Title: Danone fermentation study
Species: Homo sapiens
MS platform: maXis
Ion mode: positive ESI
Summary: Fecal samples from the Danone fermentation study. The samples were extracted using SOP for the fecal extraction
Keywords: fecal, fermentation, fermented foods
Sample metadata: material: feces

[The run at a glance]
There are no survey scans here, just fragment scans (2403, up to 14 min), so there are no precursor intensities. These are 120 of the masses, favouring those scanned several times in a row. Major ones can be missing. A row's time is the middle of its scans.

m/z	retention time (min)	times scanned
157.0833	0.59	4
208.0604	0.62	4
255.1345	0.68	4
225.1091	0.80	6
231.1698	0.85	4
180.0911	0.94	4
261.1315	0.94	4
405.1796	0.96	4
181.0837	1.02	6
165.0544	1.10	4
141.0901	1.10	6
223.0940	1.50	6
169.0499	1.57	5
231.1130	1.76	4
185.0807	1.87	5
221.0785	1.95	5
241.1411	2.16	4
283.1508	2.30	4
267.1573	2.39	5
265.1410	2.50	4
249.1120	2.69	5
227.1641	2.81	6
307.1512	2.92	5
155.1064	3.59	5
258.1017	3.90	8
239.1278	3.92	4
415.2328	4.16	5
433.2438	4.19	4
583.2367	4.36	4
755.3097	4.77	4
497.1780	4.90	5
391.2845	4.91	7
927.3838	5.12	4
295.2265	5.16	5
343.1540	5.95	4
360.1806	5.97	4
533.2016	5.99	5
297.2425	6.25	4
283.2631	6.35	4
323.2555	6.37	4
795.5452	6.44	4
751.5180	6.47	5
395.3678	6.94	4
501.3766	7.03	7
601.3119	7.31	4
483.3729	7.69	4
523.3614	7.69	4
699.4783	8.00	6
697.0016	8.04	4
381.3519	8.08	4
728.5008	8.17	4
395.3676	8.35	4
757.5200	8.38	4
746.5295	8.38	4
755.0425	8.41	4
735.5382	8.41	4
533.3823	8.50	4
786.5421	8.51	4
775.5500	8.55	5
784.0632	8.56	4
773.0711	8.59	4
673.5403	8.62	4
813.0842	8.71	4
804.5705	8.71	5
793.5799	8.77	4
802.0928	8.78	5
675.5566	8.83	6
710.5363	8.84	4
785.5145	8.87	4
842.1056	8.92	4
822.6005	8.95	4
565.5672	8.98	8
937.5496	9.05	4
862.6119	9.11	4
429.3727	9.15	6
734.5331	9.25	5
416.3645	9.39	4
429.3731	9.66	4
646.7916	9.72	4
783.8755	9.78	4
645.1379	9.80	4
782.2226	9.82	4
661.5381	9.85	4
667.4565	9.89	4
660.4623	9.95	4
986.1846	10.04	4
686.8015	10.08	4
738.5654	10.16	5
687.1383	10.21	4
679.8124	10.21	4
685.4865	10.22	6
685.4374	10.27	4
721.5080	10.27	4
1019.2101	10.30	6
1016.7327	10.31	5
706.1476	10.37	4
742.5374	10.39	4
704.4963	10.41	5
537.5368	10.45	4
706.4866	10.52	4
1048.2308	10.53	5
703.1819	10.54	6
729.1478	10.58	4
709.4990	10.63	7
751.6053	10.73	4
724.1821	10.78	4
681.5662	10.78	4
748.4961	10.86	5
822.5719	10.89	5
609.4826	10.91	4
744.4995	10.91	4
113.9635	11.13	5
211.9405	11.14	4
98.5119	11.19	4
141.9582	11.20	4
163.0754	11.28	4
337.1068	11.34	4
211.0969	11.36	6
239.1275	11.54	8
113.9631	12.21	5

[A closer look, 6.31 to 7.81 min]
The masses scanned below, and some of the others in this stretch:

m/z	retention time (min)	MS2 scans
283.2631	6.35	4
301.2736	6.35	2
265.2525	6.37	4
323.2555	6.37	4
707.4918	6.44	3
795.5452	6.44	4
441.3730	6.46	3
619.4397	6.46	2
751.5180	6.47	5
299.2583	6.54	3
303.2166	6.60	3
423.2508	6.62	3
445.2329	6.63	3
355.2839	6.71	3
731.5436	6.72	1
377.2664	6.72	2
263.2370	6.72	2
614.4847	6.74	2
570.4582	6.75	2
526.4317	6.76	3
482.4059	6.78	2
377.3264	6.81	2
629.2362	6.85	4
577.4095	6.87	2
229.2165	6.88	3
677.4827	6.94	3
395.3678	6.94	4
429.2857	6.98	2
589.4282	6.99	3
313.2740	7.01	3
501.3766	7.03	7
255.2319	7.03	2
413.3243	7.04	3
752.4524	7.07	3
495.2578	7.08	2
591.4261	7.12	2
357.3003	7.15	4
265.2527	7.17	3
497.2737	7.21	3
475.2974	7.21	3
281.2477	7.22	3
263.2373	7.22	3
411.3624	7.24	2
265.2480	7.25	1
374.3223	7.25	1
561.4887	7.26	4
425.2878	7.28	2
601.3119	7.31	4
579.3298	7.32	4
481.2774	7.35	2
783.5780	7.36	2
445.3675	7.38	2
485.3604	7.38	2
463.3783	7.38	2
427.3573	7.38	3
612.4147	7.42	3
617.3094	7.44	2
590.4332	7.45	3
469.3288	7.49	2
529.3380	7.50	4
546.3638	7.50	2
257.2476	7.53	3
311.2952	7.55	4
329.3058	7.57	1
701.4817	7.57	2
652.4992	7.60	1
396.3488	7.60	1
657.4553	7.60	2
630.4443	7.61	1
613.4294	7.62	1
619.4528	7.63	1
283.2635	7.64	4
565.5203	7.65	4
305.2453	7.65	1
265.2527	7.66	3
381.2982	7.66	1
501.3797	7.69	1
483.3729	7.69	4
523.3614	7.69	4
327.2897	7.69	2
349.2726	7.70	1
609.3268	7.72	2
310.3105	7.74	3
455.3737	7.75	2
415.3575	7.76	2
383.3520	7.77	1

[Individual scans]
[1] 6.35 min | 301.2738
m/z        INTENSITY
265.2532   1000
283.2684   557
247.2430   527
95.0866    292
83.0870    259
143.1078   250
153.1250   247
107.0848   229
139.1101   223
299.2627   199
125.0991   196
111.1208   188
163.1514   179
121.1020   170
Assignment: Ion formula C18H37O3+; adduct and structure open.

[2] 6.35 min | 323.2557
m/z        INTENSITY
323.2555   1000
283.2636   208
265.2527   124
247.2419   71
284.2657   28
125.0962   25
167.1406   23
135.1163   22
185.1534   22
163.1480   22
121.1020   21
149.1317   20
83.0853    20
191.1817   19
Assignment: Tentative composition C18H36NaO3+. Estimated probability 0.85.
Peaks: 83.0853 C6H11+; 121.1020 C9H13+; 125.0962 C8H13O+; 135.1163 C10H15+; 149.1317 C11H17+; 163.1480 C12H19+; 167.1406 C9H20NaO+; 185.1534 C11H21O2+; 247.2419 C18H31+; 265.2527 C18H33O+; 283.2636 C18H35O2+ loss of HNaO; 323.2555 precursor

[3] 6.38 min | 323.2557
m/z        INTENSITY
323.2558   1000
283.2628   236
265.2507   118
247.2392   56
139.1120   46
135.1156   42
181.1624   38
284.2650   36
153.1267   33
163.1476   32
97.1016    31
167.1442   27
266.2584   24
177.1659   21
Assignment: Tentative composition C18H36NaO3+. Estimated probability 0.85.
Peaks: 97.1016 C7H13+; 139.1120 C9H15O+; 153.1267 C10H17O+; 163.1476 C12H19+; 265.2507 C16H34NaO+ loss of C2H2O2; 283.2628 C18H35O2+ loss of HNaO; 323.2558 precursor

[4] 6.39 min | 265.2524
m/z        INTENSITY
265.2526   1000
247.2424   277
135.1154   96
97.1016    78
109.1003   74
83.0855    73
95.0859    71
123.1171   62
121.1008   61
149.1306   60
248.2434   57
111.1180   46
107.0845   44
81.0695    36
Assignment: Ion formula C18H33O+; adduct and structure open. Estimated probability 1.00. Class: Fatty Acyls.
Peaks: 81.0695 C6H9+; 83.0855 C6H11+; 95.0859 C7H11+; 97.1016 C7H13+; 107.0845 C8H11+; 109.1003 C8H13+; 121.1008 C9H13+; 123.1171 C9H15+; 247.2424 C18H31+ loss of H2O; 265.2526 precursor

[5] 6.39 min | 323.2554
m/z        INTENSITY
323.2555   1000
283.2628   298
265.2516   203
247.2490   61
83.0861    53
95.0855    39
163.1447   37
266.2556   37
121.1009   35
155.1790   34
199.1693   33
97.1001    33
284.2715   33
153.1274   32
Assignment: Tentative composition C18H36NaO3+. Estimated probability 0.85.
Peaks: 83.0861 C6H11+; 95.0855 C7H11+; 121.1009 C9H13+; 153.1274 C10H17O+; 155.1790 C11H23+; 199.1693 C12H23O2+; 265.2516 C18H33O+; 283.2628 C18H35O2+ loss of HNaO; 323.2555 precursor

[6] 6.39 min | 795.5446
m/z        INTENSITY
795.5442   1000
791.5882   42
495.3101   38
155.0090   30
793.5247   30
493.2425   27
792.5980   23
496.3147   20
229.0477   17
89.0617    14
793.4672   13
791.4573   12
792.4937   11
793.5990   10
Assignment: Tentative composition C39H80NaO14+. Another ion of the same compound would help confirm this.

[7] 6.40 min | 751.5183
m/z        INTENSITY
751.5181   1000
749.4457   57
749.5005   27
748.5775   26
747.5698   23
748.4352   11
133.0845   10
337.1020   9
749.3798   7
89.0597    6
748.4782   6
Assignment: Tentative composition C37H76NaO13+. Another ion of the same compound would help confirm this.

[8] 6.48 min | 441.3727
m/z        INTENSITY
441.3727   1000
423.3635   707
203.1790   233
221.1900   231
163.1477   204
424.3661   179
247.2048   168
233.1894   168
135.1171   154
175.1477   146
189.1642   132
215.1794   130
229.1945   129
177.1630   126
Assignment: C30H48O2, [M+H]+: Soyaspongenol C or an isomer (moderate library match). CC1(C)C=CC2(C)CCC3(C)C(=CCC4C5(C)CCC(O)C(C)(CO)C5CCC43C)C2C1. (Lipids and lipid-like molecules > Prenol lipids).
Peaks: 135.1171 C10H15+; 163.1477 C12H19+; 175.1477 C13H19+; 177.1630 C13H21+; 189.1642 C14H21+; 203.1790 C15H23+; 215.1794 C16H23+; 221.1900 C15H25O+; 229.1945 C17H25+; 233.1894 C16H25O+; 247.2048 C17H27O+; 423.3635 C30H47O+ loss of H2O; 441.3727 precursor

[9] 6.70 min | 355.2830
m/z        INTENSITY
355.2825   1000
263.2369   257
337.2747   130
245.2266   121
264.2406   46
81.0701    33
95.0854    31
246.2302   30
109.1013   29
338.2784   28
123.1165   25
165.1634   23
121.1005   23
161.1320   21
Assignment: C21H38O4, seen as [M+H]+: MG 18:2. (monoacylglycerol).
Peaks: 81.0701 C6H9+; 95.0854 C7H11+; 109.1013 C8H13+; 121.1005 C9H13+; 123.1165 C9H15+; 161.1320 C12H17+; 165.1634 C12H21+; 245.2266 C18H29+; 263.2369 C18H31O+ loss of C3H8O3; 337.2747 C21H37O3+ loss of H2O; 355.2825 precursor

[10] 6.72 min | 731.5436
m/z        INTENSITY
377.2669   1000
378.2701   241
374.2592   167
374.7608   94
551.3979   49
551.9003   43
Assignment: Appears at about the same time as scan 9, and the two masses fit one molecule, C21H38O4, as [M+H]+ there and [2M+Na]+ here. [2M+Na]+ of MG 18:2, C21H38O4. Another ion of the same compound would help confirm this. Estimated probability 0.91.
Peaks: 377.2669 C21H38NaO4+

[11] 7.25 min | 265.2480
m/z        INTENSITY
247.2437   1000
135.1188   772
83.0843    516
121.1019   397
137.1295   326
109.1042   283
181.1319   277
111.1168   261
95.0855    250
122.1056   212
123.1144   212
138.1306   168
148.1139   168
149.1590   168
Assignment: Unknown.

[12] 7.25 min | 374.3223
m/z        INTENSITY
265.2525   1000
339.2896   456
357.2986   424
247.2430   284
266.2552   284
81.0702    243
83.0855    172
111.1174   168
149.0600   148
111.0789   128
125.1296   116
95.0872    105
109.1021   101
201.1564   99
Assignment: By mass alone: 111.1174 C8H15+, 83.0855 C6H11+, 81.0702 C6H9+.

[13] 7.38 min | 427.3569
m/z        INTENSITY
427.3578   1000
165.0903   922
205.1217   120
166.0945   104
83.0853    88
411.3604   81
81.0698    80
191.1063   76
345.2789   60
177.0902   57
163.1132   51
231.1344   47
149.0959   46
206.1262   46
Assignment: Ion formula C29H47O2+; adduct and structure open. Estimated probability 0.99. Class: Prenol lipids.
Chance of each structure for C29H46O2 [M+H]+: CC(C)=CCCC(C)=CCCC(C)CCCC1(C)CCc2c(C)c(O)c(C)c(C)c2O1 43%; C=CC(C(C)CCC=C(C)CCCC(C)C)C1(C)CCc2c(C)c(O)c(C)c(C)c2O1 5%; CC(C)=CCCC(C)=CCCC(C)=CCCC(C)CCc1c(C)c(O)c(C)c(C)c1O 3%; none of these 49%
Peaks: 81.0698 C6H9+; 83.0853 C6H11+; 149.0959 C10H13O+; 165.0903 C10H13O2+; 177.0902 C11H13O2+; 191.1063 C12H15O2+; 205.1217 C13H17O2+; 345.2789 C23H37O2+ loss of C6H10; 427.3578 precursor

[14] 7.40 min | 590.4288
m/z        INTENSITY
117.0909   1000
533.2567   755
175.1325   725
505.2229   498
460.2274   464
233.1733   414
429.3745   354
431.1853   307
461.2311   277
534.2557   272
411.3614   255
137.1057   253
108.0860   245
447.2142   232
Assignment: By mass alone: 117.0909 C6H13O2+.

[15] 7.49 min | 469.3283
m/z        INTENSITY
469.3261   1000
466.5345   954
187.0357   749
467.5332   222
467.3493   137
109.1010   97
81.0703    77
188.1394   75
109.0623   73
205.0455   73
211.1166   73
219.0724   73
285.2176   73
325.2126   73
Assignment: By mass alone: 109.1010 C8H13+, 81.0703 C6H9+.

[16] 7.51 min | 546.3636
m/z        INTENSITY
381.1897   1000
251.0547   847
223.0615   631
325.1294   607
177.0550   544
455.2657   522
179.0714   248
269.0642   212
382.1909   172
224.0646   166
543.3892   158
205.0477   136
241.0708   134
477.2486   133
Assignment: Tentative composition C28H52NO9+. Another ion of the same compound would help confirm this.

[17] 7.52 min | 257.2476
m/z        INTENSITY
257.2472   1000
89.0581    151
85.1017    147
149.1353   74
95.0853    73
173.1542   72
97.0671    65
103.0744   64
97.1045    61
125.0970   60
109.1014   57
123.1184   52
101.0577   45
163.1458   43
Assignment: Ion formula C16H33O2+; adduct and structure open.

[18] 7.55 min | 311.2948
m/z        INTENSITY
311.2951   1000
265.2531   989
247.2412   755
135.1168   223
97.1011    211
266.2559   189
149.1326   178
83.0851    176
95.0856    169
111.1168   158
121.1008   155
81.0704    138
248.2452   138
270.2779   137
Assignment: Ion formula C20H39O2+; adduct and structure open. Estimated probability 1.00. Class: Fatty Acyls. Possibly formed in the source.
Peaks: 81.0704 C6H9+; 83.0851 C6H11+; 95.0856 C7H11+; 97.1011 C7H13+; 111.1168 C8H15+; 121.1008 C9H13+; 135.1168 C10H15+; 149.1326 C11H17+; 247.2412 C18H31+; 265.2531 C18H33O+ loss of C2H6O; 311.2951 precursor

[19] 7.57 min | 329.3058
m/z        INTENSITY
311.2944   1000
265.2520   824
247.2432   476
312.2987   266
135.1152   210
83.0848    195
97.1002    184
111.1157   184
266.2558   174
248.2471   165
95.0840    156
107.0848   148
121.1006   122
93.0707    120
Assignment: Ion formula C20H41O3+; adduct and structure open. Another ion of the same compound would help confirm this. Estimated probability 0.93.
Peaks: 83.0848 C6H11+; 93.0707 C7H9+; 97.1002 C7H13+; 107.0848 C8H11+; 121.1006 C9H13+; 265.2520 C18H33O+; 311.2944 C20H39O2+ loss of H2O

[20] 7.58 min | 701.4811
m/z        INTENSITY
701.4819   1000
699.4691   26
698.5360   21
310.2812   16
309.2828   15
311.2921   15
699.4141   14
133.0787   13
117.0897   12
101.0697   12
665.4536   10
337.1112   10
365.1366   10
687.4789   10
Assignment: Tentative composition C36H70NaO11+. This scan alone may not settle the call.

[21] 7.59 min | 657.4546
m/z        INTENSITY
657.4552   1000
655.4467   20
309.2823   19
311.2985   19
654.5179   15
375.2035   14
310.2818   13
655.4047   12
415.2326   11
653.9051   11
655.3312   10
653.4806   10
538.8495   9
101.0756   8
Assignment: Ion formula C34H66NaO10+; adduct and structure open. Another ion of the same compound would help confirm this.

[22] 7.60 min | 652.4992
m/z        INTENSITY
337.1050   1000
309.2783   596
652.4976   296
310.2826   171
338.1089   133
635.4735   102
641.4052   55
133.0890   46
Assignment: Ion formula C34H70NO10+; adduct and structure open.

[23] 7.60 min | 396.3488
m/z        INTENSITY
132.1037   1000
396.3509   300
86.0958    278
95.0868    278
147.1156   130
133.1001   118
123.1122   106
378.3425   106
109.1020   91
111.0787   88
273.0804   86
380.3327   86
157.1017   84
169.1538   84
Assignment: Tentative composition C24H46NO3+. This scan alone may not settle the call.

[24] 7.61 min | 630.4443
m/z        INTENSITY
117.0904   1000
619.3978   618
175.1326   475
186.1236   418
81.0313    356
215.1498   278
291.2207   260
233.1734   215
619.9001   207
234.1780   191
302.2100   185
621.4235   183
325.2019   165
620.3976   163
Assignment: Not annotated.

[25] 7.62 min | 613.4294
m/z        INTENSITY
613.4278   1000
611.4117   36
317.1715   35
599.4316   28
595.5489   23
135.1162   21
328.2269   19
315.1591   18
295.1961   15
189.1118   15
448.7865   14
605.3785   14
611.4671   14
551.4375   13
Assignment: Tentative composition C32H62NaO9+. Another ion of the same compound would help confirm this.

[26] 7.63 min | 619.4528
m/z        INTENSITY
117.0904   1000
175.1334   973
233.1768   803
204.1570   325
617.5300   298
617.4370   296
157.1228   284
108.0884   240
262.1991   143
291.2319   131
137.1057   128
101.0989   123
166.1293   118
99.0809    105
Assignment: By mass alone: 157.1228 C9H17O2+, 99.0809 C6H11O+.

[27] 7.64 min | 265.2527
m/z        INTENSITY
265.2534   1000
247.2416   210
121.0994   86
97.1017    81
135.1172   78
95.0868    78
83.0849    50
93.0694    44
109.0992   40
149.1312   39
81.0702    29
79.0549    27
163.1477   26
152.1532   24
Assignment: Ion formula C18H33O+; adduct and structure open. Estimated probability 1.00. Class: Fatty Acyls.
Peaks: 79.0549 C6H7+; 81.0702 C6H9+; 83.0849 C6H11+; 93.0694 C7H9+; 97.1017 C7H13+; 135.1172 C10H15+; 163.1477 C12H19+; 247.2416 C18H31+ loss of H2O; 265.2534 precursor

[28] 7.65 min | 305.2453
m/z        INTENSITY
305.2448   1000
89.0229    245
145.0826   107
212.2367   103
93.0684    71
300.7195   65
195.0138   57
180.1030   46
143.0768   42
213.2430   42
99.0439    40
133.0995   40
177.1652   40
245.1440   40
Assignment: Ion formula C18H34NaO2+; adduct and structure open. Another ion of the same compound would help confirm this.

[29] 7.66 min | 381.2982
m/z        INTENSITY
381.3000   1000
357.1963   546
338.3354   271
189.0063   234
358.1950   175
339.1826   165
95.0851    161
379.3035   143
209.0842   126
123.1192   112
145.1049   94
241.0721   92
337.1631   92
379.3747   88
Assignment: Tentative composition C23H41O4+. This scan alone may not settle the call. Much of the strong signal is not assigned to this ion.

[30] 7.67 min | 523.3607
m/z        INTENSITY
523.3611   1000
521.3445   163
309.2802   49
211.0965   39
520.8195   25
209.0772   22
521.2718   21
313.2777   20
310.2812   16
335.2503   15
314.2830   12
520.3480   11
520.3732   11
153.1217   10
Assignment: Tentative composition C30H51O7+. This scan alone may not settle the call.

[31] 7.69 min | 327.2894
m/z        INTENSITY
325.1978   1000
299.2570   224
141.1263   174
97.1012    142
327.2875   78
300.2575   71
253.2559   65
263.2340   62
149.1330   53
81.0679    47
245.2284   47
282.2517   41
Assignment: Tentative composition C20H39O3+. This scan alone may not settle the call. Much of the strong signal is not assigned to this ion.

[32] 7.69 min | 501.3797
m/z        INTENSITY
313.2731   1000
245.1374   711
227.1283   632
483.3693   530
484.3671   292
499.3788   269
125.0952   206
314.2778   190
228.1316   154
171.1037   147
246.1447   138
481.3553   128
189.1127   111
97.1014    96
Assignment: Tentative composition C28H53O7+.
Peaks: 97.1014 C7H13+; 125.0952 C8H13O+; 189.1127 C9H17O4+; 227.1283 C12H19O4+; 245.1374 C12H21O5+; 313.2731 C19H37O3+; 483.3693 C28H51O6+ loss of H2O

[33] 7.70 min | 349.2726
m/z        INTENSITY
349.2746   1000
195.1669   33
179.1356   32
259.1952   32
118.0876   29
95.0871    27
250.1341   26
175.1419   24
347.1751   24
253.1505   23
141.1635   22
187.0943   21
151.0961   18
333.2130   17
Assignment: Tentative composition C22H37O3+. This scan alone may not settle the call.

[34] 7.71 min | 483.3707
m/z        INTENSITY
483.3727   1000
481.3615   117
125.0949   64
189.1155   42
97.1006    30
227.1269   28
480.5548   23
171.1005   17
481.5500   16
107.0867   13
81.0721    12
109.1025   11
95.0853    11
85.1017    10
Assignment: By mass alone: 97.1006 C7H13+, 95.0853 C7H11+, 85.1017 C6H13+.

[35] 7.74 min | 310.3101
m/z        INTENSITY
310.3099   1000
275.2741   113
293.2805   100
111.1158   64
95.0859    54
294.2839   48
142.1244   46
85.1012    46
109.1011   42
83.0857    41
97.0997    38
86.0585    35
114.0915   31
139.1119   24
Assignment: Probably FA 20:1 amide, C20H39NO, as [M+H]+.

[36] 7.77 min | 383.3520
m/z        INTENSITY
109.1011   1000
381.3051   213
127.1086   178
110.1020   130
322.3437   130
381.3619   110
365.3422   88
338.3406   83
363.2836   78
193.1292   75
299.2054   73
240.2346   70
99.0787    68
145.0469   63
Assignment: Ion formula C24H47O3+; adduct and structure open. Estimated probability 0.99.
Peaks: 109.1011 C8H13+; 365.3422 C24H45O2+ loss of H2O

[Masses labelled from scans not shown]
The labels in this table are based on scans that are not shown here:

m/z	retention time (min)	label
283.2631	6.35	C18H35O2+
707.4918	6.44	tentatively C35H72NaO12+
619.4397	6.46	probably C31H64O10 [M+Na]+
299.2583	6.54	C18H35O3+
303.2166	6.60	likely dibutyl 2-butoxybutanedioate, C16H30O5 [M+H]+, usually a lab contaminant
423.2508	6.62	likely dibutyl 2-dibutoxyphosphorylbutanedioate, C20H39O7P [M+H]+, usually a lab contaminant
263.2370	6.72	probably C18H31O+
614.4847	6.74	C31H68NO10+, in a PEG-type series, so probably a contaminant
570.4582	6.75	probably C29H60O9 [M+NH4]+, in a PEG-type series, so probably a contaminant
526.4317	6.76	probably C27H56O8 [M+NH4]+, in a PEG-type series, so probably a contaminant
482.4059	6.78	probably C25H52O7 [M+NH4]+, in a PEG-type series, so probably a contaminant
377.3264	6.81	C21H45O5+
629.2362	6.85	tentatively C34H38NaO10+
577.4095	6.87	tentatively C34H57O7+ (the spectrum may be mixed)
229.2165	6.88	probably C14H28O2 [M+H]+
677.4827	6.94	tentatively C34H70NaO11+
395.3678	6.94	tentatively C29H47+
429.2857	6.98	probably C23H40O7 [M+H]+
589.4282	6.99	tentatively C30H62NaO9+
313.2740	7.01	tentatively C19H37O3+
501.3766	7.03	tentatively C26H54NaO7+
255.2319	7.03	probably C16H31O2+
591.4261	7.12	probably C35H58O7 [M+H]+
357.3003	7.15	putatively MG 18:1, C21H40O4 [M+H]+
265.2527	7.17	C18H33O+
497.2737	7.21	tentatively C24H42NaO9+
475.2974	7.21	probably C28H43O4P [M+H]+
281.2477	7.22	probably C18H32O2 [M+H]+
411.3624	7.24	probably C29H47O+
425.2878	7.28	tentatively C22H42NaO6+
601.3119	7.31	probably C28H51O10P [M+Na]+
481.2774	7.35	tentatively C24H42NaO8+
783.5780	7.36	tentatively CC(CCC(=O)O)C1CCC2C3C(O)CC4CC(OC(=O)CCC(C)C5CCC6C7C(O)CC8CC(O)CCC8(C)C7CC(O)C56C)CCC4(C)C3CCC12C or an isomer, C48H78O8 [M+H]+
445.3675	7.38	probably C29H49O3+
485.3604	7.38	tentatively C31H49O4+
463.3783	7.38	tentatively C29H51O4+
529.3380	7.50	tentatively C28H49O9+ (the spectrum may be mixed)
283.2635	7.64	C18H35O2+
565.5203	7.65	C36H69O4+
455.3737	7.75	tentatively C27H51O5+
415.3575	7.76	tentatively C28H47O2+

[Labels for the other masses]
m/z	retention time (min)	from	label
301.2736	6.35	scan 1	probably C18H37O3+
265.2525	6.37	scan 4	C18H33O+
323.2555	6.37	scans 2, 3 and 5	tentatively C18H36NaO3+
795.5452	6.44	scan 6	tentatively C39H80NaO14+
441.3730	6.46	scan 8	tentatively Soyaspongenol C or an isomer, C30H48O2 [M+H]+
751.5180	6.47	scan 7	tentatively C37H76NaO13+
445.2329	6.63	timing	probably [M+Na]+ of the molecule that gives 423.2508 (likely dibutyl 2-dibutoxyphosphorylbutanedioate), usually a lab contaminant
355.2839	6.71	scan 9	putatively MG 18:2, C21H38O4 [M+H]+
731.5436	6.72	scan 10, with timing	probably [2M+Na]+ of the molecule that gives 355.2839 (putatively MG 18:2)
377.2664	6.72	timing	probably [M+Na]+ of the molecule that gives 355.2839 (putatively MG 18:2)
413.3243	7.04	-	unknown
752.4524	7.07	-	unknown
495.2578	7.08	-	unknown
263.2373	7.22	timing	probably [M+H-H2O]+ of the molecule that gives 281.2477 (C18H32O2)
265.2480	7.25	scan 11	unknown
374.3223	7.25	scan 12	unknown
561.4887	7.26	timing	probably [2M+H]+ of the molecule that gives 281.2477 (C18H32O2)
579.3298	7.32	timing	probably [M+H]+ of the molecule that gives 601.3119 (C28H51O10P)
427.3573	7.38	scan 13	C29H47O2+
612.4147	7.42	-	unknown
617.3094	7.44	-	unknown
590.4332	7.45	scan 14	unknown
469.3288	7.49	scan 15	unknown
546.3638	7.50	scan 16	tentatively C28H52NO9+
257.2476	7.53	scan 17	probably C16H33O2+
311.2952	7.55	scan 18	C20H39O2+
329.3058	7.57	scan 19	probably C20H41O3+
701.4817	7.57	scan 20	tentatively C36H70NaO11+
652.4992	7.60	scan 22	probably C34H70NO10+
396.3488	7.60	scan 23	tentatively C24H46NO3+
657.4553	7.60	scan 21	probably C34H66NaO10+
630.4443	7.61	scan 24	unknown
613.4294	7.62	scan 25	tentatively C32H62NaO9+
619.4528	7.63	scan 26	unknown
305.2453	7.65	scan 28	probably C18H34NaO2+
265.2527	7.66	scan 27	C18H33O+
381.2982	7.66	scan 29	tentatively C23H41O4+ (the spectrum may be mixed)
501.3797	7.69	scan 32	tentatively C28H53O7+
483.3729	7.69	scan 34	unknown
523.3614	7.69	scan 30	tentatively C30H51O7+
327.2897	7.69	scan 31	tentatively C20H39O3+ (the spectrum may be mixed)
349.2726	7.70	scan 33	tentatively C22H37O3+
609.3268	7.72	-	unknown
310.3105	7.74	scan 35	likely FA 20:1 amide, C20H39NO [M+H]+
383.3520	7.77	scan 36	C24H47O3+

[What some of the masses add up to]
- At 6.62 min, 2 masses probably come from one molecule, likely dibutyl 2-dibutoxyphosphorylbutanedioate (C20H39O7P), usually a lab contaminant: 423.2508 [M+H]+ and 445.2329 [M+Na]+.
- At 6.71 min, 3 masses probably come from one molecule, putatively MG 18:2 (C21H38O4): 355.2839 [M+H]+, 377.2664 [M+Na]+ and 731.5436 [2M+Na]+.
- At 7.22 min, 3 masses probably come from one molecule, C18H32O2: 281.2477 [M+H]+, 263.2373 [M+H-H2O]+ and 561.4887 [2M+H]+.
- At 7.31 min, 2 masses probably come from one molecule, C28H51O10P: 601.3119 [M+Na]+ and 579.3298 [M+H]+.